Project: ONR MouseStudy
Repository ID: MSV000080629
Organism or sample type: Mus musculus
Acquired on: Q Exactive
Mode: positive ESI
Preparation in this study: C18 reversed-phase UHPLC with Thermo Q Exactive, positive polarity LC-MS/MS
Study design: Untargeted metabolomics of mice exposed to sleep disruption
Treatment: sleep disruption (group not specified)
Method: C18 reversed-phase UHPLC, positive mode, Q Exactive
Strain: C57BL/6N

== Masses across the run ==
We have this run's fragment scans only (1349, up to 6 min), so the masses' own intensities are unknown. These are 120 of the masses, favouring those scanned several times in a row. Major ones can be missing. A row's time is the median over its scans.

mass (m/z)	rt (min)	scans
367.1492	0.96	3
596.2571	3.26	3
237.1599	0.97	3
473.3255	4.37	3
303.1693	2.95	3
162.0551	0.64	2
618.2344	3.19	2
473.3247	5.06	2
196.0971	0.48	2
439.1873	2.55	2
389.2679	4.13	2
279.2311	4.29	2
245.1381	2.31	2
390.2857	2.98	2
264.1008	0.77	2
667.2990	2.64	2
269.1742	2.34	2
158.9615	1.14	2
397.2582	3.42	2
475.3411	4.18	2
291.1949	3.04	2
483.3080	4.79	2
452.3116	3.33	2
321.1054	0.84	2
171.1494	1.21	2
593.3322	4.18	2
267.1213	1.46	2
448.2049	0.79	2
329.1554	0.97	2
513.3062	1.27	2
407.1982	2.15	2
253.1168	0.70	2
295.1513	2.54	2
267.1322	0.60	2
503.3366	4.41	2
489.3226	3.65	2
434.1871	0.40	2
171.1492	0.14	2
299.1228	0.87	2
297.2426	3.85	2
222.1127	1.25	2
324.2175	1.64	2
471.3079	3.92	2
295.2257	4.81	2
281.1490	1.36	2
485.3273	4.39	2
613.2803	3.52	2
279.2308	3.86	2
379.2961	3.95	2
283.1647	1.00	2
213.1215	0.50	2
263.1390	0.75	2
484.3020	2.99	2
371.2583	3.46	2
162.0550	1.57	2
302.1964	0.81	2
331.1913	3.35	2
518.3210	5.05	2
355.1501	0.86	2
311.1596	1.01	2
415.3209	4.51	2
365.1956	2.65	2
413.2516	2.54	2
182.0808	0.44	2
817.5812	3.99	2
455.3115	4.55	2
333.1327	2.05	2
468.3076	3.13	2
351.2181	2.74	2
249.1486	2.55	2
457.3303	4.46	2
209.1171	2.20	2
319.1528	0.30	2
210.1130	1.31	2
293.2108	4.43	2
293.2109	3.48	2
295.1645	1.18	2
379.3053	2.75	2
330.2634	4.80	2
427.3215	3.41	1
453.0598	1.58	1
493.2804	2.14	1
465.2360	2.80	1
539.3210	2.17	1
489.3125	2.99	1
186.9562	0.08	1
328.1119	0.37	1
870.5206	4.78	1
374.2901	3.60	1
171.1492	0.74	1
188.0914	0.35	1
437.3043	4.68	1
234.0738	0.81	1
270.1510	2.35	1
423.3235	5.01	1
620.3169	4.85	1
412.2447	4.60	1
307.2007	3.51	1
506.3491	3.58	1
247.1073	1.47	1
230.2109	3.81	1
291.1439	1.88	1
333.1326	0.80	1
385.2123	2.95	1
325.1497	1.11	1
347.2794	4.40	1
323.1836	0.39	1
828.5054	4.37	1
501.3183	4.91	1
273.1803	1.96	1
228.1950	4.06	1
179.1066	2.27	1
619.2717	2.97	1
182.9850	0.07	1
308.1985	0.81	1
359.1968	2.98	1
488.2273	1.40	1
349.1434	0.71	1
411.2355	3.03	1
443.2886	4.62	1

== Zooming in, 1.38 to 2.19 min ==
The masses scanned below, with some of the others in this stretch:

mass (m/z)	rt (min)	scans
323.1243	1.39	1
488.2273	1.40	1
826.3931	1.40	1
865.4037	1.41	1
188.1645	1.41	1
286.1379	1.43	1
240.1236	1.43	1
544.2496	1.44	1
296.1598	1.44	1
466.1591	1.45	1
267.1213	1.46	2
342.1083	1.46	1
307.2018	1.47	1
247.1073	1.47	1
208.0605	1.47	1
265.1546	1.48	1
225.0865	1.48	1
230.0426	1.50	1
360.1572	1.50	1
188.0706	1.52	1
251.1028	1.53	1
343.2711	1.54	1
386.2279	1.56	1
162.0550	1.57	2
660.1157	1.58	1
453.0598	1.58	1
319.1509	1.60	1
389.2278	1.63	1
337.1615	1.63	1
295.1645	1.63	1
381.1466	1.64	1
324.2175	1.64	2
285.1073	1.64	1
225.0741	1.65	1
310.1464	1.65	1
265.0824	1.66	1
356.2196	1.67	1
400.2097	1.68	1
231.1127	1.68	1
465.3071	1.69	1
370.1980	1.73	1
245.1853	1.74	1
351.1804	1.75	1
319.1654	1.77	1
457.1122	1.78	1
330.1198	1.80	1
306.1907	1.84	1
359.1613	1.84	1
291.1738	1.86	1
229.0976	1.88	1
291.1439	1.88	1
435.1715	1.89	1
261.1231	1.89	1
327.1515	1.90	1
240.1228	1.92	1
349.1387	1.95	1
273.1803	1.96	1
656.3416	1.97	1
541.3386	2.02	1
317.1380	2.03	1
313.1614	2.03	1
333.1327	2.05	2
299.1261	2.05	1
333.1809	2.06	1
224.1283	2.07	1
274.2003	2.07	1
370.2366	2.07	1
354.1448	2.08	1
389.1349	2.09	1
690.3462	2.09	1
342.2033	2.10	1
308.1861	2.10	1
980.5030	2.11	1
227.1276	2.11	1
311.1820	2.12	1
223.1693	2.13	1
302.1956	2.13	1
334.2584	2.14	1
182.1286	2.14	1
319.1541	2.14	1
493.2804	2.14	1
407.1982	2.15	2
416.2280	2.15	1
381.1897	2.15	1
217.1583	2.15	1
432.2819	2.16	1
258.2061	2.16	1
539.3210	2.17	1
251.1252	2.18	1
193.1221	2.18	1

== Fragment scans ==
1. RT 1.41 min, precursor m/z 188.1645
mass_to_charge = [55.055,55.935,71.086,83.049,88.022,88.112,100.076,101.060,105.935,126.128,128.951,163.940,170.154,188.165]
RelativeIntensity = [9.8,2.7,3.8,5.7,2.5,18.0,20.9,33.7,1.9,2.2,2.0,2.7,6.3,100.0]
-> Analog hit: 4-aminovaleric acid betaine | CC(CCC(=O)[O-])[N+](C)(C)C | [M+H]+ | delta +28.0313 | +C2H4. Likely C10H21NO2, observed as [M+H]+. The formula is firmer than the structure.
Peak formulas, by exact mass:
  188.165 = C10H22NO2+ (precursor)
  101.060 = C5H9O2+
  100.076 = C5H10NO+
  88.112 = C5H14N+
  83.049 = C5H7O+
  71.086 = C5H11+
  55.055 = C4H7+

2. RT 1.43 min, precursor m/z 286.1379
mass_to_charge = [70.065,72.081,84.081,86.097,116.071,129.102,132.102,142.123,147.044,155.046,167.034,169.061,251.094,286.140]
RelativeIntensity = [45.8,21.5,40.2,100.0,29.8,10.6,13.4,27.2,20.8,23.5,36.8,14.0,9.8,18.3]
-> Composition C12H20N3O5+; not identified further.
Peak formulas, by exact mass:
  286.140 = C12H20N3O5+ (precursor)
  169.061 = C7H9N2O3+
  167.034 = C8H7O4+
  155.046 = C6H7N2O3+
  147.044 = C9H7O2+
  142.123 = C8H16NO+
  132.102 = C6H14NO2+
  129.102 = C6H13N2O+
  116.071 = C5H10NO2+
  86.097 = C5H12N+
  84.081 = C5H10N+
  72.081 = C4H10N+
  70.065 = C4H8N+

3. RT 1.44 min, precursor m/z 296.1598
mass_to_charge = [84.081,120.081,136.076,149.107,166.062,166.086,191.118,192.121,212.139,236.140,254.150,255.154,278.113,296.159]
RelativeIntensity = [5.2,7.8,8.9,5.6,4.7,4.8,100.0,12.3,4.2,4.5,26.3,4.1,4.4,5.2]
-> Best ion formula, uncertain: C14H22N3O4+.
Candidates for C14H18N2O4 [M+NH4]+, with the chance of each:
  2-(2-acetamidopropanoylamino)-3-phenylpropanoic acid, CC(=O)NC(C)C(=O)NC(Cc1ccccc1)C(=O)O 0.15
  none of these 0.85
Peak formulas, by exact mass:
  296.159 = C14H22N3O4+ (precursor)
  254.150 = C12H20N3O3+
  236.140 = C12H18N3O2+
  212.139 = C10H18N3O2+
  191.118 = C11H15N2O+
  166.086 = C9H12NO2+
  166.062 = C7H8N3O2+
  149.107 = C9H13N2+
  136.076 = C8H10NO+
  120.081 = C8H10N+
  84.081 = C5H10N+

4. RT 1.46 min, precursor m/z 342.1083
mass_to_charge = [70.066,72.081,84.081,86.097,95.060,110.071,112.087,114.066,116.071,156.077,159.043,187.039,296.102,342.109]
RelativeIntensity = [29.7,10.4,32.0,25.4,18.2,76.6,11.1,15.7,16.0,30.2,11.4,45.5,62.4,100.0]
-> Ion C17H16N3O5+, likely [M+H]+ of C17H15N3O5; structure open.
Peak formulas, by exact mass:
  342.109 = C17H16N3O5+ (precursor)
  296.102 = C16H14N3O3+
  187.039 = C11H7O3+
  159.043 = C10H7O2+
  156.077 = C6H10N3O2+
  116.071 = C5H10NO2+
  114.066 = C4H8N3O+
  112.087 = C5H10N3+
  110.071 = C5H8N3+
  95.060 = C5H7N2+
  84.081 = C5H10N+
  70.066 = C4H8N+

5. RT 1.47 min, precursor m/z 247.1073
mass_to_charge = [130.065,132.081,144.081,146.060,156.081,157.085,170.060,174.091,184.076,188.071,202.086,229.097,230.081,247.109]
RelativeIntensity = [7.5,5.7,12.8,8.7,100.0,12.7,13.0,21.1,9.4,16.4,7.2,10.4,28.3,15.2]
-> Composition C13H15N2O3+; not identified further.
Peak formulas, by exact mass:
  247.109 = C13H15N2O3+ (precursor)
  230.081 = C13H12NO3+
  229.097 = C13H13N2O2+
  202.086 = C12H12NO2+
  188.071 = C11H10NO2+
  184.076 = C12H10NO+
  174.091 = C11H12NO+
  170.060 = C11H8NO+
  156.081 = C11H10N+
  146.060 = C9H8NO+
  144.081 = C10H10N+
  132.081 = C9H10N+
  130.065 = C9H8N+

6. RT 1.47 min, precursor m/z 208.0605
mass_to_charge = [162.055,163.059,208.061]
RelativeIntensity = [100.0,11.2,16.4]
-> Ion C10H10NO4+, likely [M+H]+ of C10H9NO4; structure open.
Peak formulas, by exact mass:
  208.061 = C10H10NO4+ (precursor)
  162.055 = C9H8NO2+

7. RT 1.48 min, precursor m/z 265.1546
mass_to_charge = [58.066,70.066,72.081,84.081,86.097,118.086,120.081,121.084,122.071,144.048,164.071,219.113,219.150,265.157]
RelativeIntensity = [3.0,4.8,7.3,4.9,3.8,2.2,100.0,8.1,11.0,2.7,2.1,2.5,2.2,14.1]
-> Neutral formula C14H20N2O3 ([M+H]+); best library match Phenylalanylvaline, SMILES CC(C)C(NC(=O)C(N)Cc1ccccc1)C(=O)O. Belongs to Organic acids and derivatives > Carboxylic acids and derivatives.
Peak formulas, by exact mass:
  265.157 = C14H21N2O3+ (precursor)
  219.150 = C13H19N2O+
  120.081 = C8H10N+ phenylalanine immonium
  118.086 = C5H12NO2+
  86.097 = C5H12N+
  84.081 = C5H10N+
  72.081 = C4H10N+ valine immonium
  70.066 = C4H8N+

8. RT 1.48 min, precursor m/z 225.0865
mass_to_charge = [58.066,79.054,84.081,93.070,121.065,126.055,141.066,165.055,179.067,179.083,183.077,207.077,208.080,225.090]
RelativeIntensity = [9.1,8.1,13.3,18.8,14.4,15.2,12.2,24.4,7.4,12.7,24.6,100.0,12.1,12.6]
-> Elutes with scan 6, and the two masses fit one molecule, C10H9NO4, as [M+H]+ there and [M+NH4]+ here. So this ion is probably C10H13N2O4+.
Peak formulas, by exact mass:
  207.077 = C10H11N2O3+
  183.077 = C8H11N2O3+
  165.055 = C9H9O3+
  141.066 = C6H9N2O2+
  126.055 = C6H8NO2+
  121.065 = C8H9O+
  93.070 = C7H9+
  84.081 = C5H10N+
  79.054 = C6H7+
  58.066 = C3H8N+

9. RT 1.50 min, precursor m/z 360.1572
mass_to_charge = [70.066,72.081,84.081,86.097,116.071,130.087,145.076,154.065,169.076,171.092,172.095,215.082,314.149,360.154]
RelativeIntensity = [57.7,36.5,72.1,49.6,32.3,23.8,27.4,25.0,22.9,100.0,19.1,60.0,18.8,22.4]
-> Ion C18H22N3O5+, likely [M+H]+ of C18H21N3O5; structure open.
Candidates for C18H21N3O5 [M+H]+, with the chance of each:
  CC(C)C(NC(=O)C1Cc2c([nH]c3ccccc23)C(C(=O)O)N1)C(=O)O (in silico) 0.10
  none of these 0.90
Peak formulas, by exact mass:
  360.154 = C18H22N3O5+ (precursor)
  314.149 = C17H20N3O3+
  215.082 = C12H11N2O2+
  171.092 = C11H11N2+
  169.076 = C11H9N2+
  154.065 = C11H8N+
  145.076 = C9H9N2+
  130.087 = C6H12NO2+
  116.071 = C5H10NO2+
  86.097 = C5H12N+
  84.081 = C5H10N+
  72.081 = C4H10N+
  70.066 = C4H8N+

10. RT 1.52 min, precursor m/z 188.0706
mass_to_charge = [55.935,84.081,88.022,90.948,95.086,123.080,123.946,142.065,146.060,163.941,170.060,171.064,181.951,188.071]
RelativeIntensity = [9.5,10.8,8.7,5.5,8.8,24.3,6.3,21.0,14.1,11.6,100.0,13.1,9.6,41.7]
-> Composition C11H10NO2+; not identified further. May be an in-source fragment.
Peak formulas, by exact mass:
  188.071 = C11H10NO2+ (precursor)
  170.060 = C11H8NO+
  146.060 = C9H8NO+
  142.065 = C10H8N+

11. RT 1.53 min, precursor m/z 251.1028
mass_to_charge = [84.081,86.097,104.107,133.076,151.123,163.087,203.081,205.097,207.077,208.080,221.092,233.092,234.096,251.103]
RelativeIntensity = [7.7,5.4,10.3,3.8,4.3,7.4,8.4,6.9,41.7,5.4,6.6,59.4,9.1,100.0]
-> Composition C12H15N2O4+; not identified further.
Peak formulas, by exact mass:
  251.103 = C12H15N2O4+ (precursor)
  233.092 = C12H13N2O3+
  221.092 = C11H13N2O3+
  207.077 = C10H11N2O3+
  205.097 = C11H13N2O2+
  203.081 = C11H11N2O2+
  163.087 = C9H11N2O+
  151.123 = C9H15N2+
  133.076 = C8H9N2+
  84.081 = C5H10N+

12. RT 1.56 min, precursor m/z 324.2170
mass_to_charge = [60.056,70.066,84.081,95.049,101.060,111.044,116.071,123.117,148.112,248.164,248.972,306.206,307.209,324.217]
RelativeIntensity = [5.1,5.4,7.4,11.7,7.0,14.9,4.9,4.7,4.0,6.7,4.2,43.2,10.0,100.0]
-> Best ion formula, uncertain: C18H30NO4+.
Peak formulas, by exact mass:
  324.217 = C18H30NO4+ (precursor)
  306.206 = C18H28NO3+
  248.164 = C15H22NO2+
  148.112 = C10H14N+
  123.117 = C9H15+
  116.071 = C5H10NO2+
  111.044 = C6H7O2+
  101.060 = C5H9O2+
  95.049 = C6H7O+
  84.081 = C5H10N+
  70.066 = C4H8N+

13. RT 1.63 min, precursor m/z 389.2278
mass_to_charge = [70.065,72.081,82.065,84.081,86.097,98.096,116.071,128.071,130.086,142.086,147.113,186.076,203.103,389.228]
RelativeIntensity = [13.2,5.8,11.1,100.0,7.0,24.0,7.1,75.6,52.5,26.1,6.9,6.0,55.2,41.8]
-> Ion C18H33N2O7+, likely [M+H]+ of C18H32N2O7; structure open. Class: Carboxylic acids and derivatives.
Peak formulas, by exact mass:
  389.228 = C18H33N2O7+ (precursor)
  203.103 = C8H15N2O4+
  186.076 = C8H12NO4+
  147.113 = C6H15N2O2+
  142.086 = C7H12NO2+
  130.086 = C6H12NO2+
  128.071 = C6H10NO2+
  116.071 = C5H10NO2+
  98.096 = C6H12N+
  86.097 = C5H12N+
  84.081 = C5H10N+
  82.065 = C5H8N+
  72.081 = C4H10N+
  70.065 = C4H8N+

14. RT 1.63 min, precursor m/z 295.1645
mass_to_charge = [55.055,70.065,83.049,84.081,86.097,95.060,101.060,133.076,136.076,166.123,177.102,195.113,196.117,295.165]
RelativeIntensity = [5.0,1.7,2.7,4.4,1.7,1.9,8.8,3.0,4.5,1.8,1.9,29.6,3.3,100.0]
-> Composition C15H23N2O4+; not identified further.
Peak formulas, by exact mass:
  295.165 = C15H23N2O4+ (precursor)
  195.113 = C10H15N2O2+
  177.102 = C10H13N2O+
  166.123 = C10H16NO+
  136.076 = C8H10NO+
  133.076 = C8H9N2+
  101.060 = C5H9O2+
  95.060 = C5H7N2+
  86.097 = C5H12N+
  84.081 = C5H10N+
  83.049 = C5H7O+
  70.065 = C4H8N+
  55.055 = C4H7+

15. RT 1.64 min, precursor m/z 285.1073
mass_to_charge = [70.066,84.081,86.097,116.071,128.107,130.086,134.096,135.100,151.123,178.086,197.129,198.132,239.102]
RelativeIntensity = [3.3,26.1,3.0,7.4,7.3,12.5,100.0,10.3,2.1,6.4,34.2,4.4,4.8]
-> Ion C12H17N2O6+; neutral C12H16N2O6, RDBE 6; structure open.
Peak formulas, by exact mass:
  239.102 = C11H15N2O4+
  197.129 = C10H17N2O2+
  178.086 = C10H12NO2+
  134.096 = C9H12N+
  130.086 = C6H12NO2+
  128.107 = C7H14NO+
  116.071 = C5H10NO2+
  84.081 = C5H10N+

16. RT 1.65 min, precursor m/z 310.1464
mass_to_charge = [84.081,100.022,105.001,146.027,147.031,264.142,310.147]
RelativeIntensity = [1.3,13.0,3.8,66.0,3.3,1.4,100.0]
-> Best formula C16H23NO3S as [M+H]+; not identified further.
Peak formulas, by exact mass:
  310.147 = C16H24NO3S+ (precursor)
  146.027 = C5H8NO2S+
  105.001 = C3H5O2S+
  100.022 = C4H6NS+

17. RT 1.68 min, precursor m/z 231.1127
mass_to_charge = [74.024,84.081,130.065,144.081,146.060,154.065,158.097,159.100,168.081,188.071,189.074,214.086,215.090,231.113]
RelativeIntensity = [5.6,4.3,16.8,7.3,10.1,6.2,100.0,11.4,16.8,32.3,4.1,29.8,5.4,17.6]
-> Level 2: Tetrahydroharman-3-carboxylic acid | C13H14N2O2 | [M+H]+ | c12c([nH]c3ccccc13)C(C)NC(C(=O)O)C2. (Alkaloids and derivatives / Harmala alkaloids).
Peak formulas, by exact mass:
  231.113 = C13H15N2O2+ (precursor)
  214.086 = C13H12NO2+
  188.071 = C11H10NO2+
  168.081 = C12H10N+
  158.097 = C11H12N+
  154.065 = C11H8N+
  146.060 = C9H8NO+
  144.081 = C10H10N+
  130.065 = C9H8N+ indolylmethyl (quinolinium)
  74.024 = C2H4NO2+

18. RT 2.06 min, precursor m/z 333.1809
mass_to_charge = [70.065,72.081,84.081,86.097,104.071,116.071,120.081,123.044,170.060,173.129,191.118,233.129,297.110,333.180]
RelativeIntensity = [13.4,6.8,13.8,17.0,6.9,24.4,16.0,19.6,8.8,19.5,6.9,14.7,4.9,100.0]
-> Best ion formula, uncertain: C18H25N2O4+.
Peak formulas, by exact mass:
  333.180 = C18H25N2O4+ (precursor)
  233.129 = C13H17N2O2+
  191.118 = C11H15N2O+
  173.129 = C8H17N2O2+
  170.060 = C11H8NO+
  123.044 = C7H7O2+
  120.081 = C8H10N+
  116.071 = C5H10NO2+
  104.071 = C4H10NO2+
  86.097 = C5H12N+
  84.081 = C5H10N+
  72.081 = C4H10N+
  70.065 = C4H8N+

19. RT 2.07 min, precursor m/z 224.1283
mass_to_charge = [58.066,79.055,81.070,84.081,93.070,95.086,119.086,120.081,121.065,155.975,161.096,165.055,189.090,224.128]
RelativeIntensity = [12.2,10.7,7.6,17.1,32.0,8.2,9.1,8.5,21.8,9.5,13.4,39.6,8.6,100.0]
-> Best ion formula, uncertain: C12H18NO3+. A better scan would help confirm this.
Peak formulas, by exact mass:
  224.128 = C12H18NO3+ (precursor)
  189.090 = C12H13O2+
  165.055 = C9H9O3+
  161.096 = C11H13O+
  121.065 = C8H9O+
  120.081 = C8H10N+
  119.086 = C9H11+
  95.086 = C7H11+
  93.070 = C7H9+
  84.081 = C5H10N+
  81.070 = C6H9+
  79.055 = C6H7+
  58.066 = C3H8N+

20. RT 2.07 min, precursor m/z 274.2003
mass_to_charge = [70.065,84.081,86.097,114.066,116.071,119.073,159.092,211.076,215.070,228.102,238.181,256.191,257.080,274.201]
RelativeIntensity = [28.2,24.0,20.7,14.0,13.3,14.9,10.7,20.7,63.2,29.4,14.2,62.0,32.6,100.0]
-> Best ion formula, uncertain: C14H28NO4+.
Peak formulas, by exact mass:
  274.201 = C14H28NO4+ (precursor)
  256.191 = C14H26NO3+
  238.181 = C14H24NO2+
  116.071 = C5H10NO2+
  86.097 = C5H12N+
  84.081 = C5H10N+
  70.065 = C4H8N+

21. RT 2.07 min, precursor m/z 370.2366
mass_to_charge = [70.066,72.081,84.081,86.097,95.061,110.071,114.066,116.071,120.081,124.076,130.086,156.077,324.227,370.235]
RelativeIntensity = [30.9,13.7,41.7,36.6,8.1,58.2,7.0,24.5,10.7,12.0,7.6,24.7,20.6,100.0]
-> Ranked ion formulas (unconfirmed): C23H32NO3+, score 0.85. If right, neutral C23H31NO3, [M+H]+. Assuming C23H32NO3+: peaks explained: 130.086 C6H12NO2+, 124.076 C7H10NO+, 120.081 C8H10N+, 116.071 C5H10NO2+, 86.097 C5H12N+, 84.081 C5H10N+, 72.081 C4H10N+, 70.066 C4H8N+.

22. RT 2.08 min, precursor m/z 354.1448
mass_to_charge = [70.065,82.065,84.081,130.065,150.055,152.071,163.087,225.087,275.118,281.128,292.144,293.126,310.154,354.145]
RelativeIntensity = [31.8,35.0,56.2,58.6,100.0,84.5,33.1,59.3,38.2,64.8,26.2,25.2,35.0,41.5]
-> Tentatively Cc1ncc(CO)c(C2NC(C(=O)O)Cc3c2[nH]c2ccccc32)c1O (C19H19N3O4, [M+H]+).
Candidates for C19H19N3O4 [M+H]+, with the chance of each:
  Cc1ncc(CO)c(C2NC(C(=O)O)Cc3c2[nH]c2ccccc32)c1O 0.53
  none of these 0.47
Peak formulas, by exact mass:
  354.145 = C19H20N3O4+ (precursor)
  310.154 = C18H20N3O2+
  292.144 = C18H18N3O+
  281.128 = C17H17N2O2+
  275.118 = C18H15N2O+
  225.087 = C10H13N2O4+
  163.087 = C9H11N2O+
  152.071 = C8H10NO2+
  150.055 = C8H8NO2+
  130.065 = C9H8N+
  84.081 = C5H10N+
  82.065 = C5H8N+
  70.065 = C4H8N+

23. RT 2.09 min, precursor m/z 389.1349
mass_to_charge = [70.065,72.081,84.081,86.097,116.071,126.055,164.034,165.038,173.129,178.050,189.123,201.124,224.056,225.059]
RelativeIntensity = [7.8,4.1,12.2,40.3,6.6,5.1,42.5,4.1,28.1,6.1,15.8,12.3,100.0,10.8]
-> Ion C19H21N2O7+, likely [M+H]+ of C19H20N2O7; structure open. Class: Carboxylic acids and derivatives. A better scan would help confirm this.
Peak formulas, by exact mass:
  224.056 = C10H10NO5+
  178.050 = C9H8NO3+
  164.034 = C8H6NO3+
  126.055 = C6H8NO2+
  116.071 = C5H10NO2+
  86.097 = C5H12N+
  84.081 = C5H10N+
  72.081 = C4H10N+
  70.065 = C4H8N+

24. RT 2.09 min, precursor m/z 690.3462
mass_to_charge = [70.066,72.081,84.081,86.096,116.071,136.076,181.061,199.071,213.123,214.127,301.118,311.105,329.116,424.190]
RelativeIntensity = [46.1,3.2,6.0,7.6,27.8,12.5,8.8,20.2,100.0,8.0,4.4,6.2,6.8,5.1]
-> Low-mass fragments fit 116.071 C5H10NO2+, 86.096 C5H12N+, 84.081 C5H10N+, 70.066 C4H8N+.

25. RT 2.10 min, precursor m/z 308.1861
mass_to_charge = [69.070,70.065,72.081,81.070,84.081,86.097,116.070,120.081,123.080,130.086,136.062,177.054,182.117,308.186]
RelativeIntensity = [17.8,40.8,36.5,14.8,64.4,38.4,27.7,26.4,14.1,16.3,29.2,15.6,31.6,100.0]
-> Best ion formula, uncertain: C17H26NO4+. A better scan would help confirm this.
Peak formulas, by exact mass:
  308.186 = C17H26NO4+ (precursor)
  182.117 = C10H16NO2+
  177.054 = C10H9O3+
  130.086 = C6H12NO2+
  123.080 = C8H11O+
  120.081 = C8H10N+
  116.070 = C5H10NO2+
  86.097 = C5H12N+
  84.081 = C5H10N+
  81.070 = C6H9+
  72.081 = C4H10N+
  70.065 = C4H8N+
  69.070 = C5H9+

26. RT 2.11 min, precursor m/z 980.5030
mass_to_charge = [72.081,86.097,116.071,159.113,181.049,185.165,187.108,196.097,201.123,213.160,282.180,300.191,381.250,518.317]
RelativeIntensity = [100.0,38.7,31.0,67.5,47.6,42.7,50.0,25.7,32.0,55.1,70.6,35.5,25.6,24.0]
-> Low-mass fragments fit 116.071 C5H10NO2+, 86.097 C5H12N+, 72.081 C4H10N+.

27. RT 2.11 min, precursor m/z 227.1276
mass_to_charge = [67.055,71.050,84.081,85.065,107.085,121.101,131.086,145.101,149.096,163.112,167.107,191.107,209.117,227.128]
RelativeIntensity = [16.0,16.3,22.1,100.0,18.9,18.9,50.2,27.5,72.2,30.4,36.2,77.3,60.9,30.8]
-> Losses from the precursor: H2O to 209.117, 2 H2O to 191.107, C2H4O2 to 167.107, CH2O2 + H2O to 163.112. Low-mass fragments fit 107.085 C8H11+, 84.081 C5H10N+, 67.055 C5H7+.

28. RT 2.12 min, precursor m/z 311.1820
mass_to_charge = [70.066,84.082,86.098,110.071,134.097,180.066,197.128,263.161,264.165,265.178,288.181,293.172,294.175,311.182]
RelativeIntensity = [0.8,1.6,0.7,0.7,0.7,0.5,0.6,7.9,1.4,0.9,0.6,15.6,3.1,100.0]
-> Best ion formula, uncertain: C15H28NaO5+.
Peak formulas, by exact mass:
  311.182 = C15H28NaO5+ (precursor)
  293.172 = C15H26NaO4+
  265.178 = C14H26NaO3+
  263.161 = C14H24NaO3+

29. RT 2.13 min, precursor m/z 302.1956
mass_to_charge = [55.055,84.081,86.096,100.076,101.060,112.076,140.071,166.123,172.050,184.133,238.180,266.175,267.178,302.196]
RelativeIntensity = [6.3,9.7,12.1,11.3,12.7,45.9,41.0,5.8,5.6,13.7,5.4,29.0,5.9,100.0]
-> Ion C15H28NO5+, likely [M+H]+ of C15H27NO5; structure open.
Peak formulas, by exact mass:
  302.196 = C15H28NO5+ (precursor)
  266.175 = C15H24NO3+
  238.180 = C14H24NO2+
  184.133 = C10H18NO2+
  166.123 = C10H16NO+
  140.071 = C7H10NO2+
  112.076 = C6H10NO+
  101.060 = C5H9O2+
  100.076 = C5H10NO+
  86.096 = C5H12N+
  84.081 = C5H10N+
  55.055 = C4H7+

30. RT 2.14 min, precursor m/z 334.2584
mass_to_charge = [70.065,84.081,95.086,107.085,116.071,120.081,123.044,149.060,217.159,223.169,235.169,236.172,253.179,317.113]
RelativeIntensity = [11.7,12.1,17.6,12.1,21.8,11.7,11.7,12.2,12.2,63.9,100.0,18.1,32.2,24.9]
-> Best ion formula, uncertain: C17H36NO5+.
Peak formulas, by exact mass:
  253.179 = C15H25O3+
  235.169 = C15H23O2+
  223.169 = C14H23O2+
  217.159 = C15H21O+
  149.060 = C9H9O2+
  123.044 = C7H7O2+
  107.085 = C8H11+
  95.086 = C7H11+

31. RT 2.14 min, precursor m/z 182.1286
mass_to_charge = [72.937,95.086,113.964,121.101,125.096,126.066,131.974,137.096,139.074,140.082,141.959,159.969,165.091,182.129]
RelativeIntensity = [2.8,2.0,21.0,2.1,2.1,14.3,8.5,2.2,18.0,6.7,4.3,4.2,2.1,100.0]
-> Ion C9H16N3O+, likely [M+H]+ of C9H15N3O; structure open.

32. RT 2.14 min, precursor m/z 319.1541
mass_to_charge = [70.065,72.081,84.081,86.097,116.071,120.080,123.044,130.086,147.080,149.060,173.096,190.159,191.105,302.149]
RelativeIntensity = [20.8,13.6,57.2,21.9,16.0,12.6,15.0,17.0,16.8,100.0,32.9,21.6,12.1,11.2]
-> Losses from the precursor: C6H10O4 to 173.096. Low-mass fragments fit 120.080 C8H10N+, 116.071 C5H10NO2+, 86.097 C5H12N+, 84.081 C5H10N+, 72.081 C4H10N+, 70.065 C4H8N+.

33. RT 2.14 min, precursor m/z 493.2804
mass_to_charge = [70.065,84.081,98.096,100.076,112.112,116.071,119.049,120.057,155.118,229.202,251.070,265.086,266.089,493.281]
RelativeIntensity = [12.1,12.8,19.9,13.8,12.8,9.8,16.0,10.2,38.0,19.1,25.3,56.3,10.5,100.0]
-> Tentatively O=C1C2c3cc(ccc3OC2c2ccc(O)cc2)C2CC(O)=NCCCN1CCCCNCCCN2 or a related isomer (C28H36N4O4, [M+H]+).
Candidates for C28H36N4O4 [M+H]+, with the chance of each:
  O=C1C2c3cc(ccc3OC2c2ccc(O)cc2)C2CC(O)=NCCCN1CCCCNCCCN2 0.35
  O=C1CC2NCCCNCCCCN(CCCN1)C(=O)C=Cc1ccc(O)c(c1)Oc1ccc2cc1 0.12
  O=C1CC2NCCCNCCCCN(CCCN1)C(=O)C1c3c(cccc32)OC1c1ccc(O)cc1 0.11
  O=C1CC2NCCCCNCCCN(CCCN1)C(=O)C1c3cc2ccc3OC1c1ccc(O)cc1 0.06
  none of these 0.36
Peak formulas, by exact mass:
  493.281 = C28H37N4O4+ (precursor)
  265.086 = C17H13O3+
  251.070 = C16H11O3+
  229.202 = C11H25N4O+
  155.118 = C8H15N2O+
  119.049 = C8H7O+
  116.071 = C5H10NO2+
  112.112 = C7H14N+
  100.076 = C5H10NO+
  98.096 = C6H12N+
  84.081 = C5H10N+
  70.065 = C4H8N+

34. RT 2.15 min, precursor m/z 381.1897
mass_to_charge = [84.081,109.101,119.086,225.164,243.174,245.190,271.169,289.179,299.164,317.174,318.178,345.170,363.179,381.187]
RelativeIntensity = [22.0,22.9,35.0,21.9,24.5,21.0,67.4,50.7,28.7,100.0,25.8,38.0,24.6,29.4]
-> Losses from the precursor: H2O to 363.179, 2 H2O to 345.170, CH2O2 + H2O to 317.174. Low-mass fragments fit 119.086 C9H11+, 109.101 C8H13+, 84.081 C5H10N+.

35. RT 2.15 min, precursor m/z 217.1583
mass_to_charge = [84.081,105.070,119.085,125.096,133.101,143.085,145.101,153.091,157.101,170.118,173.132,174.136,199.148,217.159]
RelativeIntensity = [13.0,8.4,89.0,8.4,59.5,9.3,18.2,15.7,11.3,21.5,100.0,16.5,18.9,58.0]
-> Losses from the precursor: H2O to 199.148. Low-mass fragments fit 173.132 C13H17+, 157.101 C12H13+, 145.101 C11H13+, 143.085 C11H11+, 119.085 C9H11+, 105.070 C8H9+.

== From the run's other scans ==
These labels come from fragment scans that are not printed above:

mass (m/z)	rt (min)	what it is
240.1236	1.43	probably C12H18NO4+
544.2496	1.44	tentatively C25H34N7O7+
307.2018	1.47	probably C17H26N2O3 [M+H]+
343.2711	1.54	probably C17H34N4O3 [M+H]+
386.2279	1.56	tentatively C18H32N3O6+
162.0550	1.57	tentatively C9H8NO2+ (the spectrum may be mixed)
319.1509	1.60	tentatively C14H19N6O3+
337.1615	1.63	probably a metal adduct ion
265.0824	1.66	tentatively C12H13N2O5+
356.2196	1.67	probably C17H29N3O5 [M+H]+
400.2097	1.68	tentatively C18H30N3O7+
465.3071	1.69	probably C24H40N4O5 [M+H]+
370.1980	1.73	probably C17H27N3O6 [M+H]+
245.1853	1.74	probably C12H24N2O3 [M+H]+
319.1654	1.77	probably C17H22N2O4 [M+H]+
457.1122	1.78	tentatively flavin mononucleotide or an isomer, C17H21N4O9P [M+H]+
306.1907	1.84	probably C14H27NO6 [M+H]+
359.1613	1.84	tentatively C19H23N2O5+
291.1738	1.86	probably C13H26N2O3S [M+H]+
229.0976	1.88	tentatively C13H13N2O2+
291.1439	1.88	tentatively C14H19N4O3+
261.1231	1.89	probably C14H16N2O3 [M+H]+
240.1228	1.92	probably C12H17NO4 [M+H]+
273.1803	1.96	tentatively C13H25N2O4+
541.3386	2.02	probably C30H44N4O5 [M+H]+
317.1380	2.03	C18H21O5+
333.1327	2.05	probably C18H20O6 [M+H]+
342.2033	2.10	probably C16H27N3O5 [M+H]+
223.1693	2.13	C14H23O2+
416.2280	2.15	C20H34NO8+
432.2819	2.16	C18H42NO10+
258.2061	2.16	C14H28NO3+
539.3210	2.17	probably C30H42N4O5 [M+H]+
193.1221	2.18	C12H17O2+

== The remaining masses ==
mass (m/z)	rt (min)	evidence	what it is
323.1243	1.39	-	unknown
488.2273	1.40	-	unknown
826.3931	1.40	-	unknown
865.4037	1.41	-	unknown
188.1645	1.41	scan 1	probably C10H21NO2 [M+H]+
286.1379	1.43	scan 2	C12H20N3O5+
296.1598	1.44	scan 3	tentatively C14H22N3O4+
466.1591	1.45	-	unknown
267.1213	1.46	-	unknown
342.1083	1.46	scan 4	probably C17H15N3O5 [M+H]+
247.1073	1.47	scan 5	C13H15N2O3+
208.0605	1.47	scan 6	probably C10H9NO4 [M+H]+
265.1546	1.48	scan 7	putatively Phenylalanylvaline, C14H20N2O3 [M+H]+
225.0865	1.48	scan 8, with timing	probably [M+NH4]+ of the molecule that gives 208.0605 (C10H9NO4)
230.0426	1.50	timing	probably [M+Na]+ of the molecule that gives 208.0605 (C10H9NO4)
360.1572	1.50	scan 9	probably C18H21N3O5 [M+H]+
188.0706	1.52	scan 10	C11H10NO2+
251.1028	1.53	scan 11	C12H15N2O4+
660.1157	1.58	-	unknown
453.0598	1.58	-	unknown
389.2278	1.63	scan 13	probably C18H32N2O7 [M+H]+
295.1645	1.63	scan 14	C15H23N2O4+
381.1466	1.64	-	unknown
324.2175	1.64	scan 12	tentatively C18H30NO4+
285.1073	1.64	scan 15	C12H17N2O6+
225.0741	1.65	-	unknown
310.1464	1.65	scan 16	probably C16H23NO3S [M+H]+
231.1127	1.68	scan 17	putatively Tetrahydroharman-3-carboxylic acid, C13H14N2O2 [M+H]+
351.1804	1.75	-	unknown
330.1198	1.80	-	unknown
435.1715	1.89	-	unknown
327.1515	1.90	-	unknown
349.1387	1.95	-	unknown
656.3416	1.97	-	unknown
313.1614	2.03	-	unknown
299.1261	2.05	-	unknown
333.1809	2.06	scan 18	tentatively C18H25N2O4+
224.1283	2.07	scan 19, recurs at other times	tentatively C12H18NO3+ (perhaps background, or a peak's tail)
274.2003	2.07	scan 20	tentatively C14H28NO4+
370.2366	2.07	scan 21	unknown
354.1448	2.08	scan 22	tentatively Cc1ncc(CO)c(C2NC(C(=O)O)Cc3c2[nH]c2ccccc32)c1O, C19H19N3O4 [M+H]+
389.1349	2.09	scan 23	probably C19H20N2O7 [M+H]+
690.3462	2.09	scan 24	unknown
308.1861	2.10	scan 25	tentatively C17H26NO4+
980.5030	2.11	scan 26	unknown
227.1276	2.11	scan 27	unknown
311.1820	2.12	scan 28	tentatively C15H28NaO5+
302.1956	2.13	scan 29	probably C15H27NO5 [M+H]+
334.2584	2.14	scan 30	tentatively C17H36NO5+
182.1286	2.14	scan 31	probably C9H15N3O [M+H]+
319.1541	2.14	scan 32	unknown
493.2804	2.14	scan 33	tentatively O=C1C2c3cc(ccc3OC2c2ccc(O)cc2)C2CC(O)=NCCCN1CCCCNCCCN2 or an isomer, C28H36N4O4 [M+H]+
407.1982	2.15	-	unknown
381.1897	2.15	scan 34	unknown
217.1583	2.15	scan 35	unknown
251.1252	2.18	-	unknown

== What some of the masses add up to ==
- At 1.47 min, 3 masses probably come from one molecule, C10H9NO4: 208.0605 [M+H]+, 230.0426 [M+Na]+ and 225.0865 [M+NH4]+.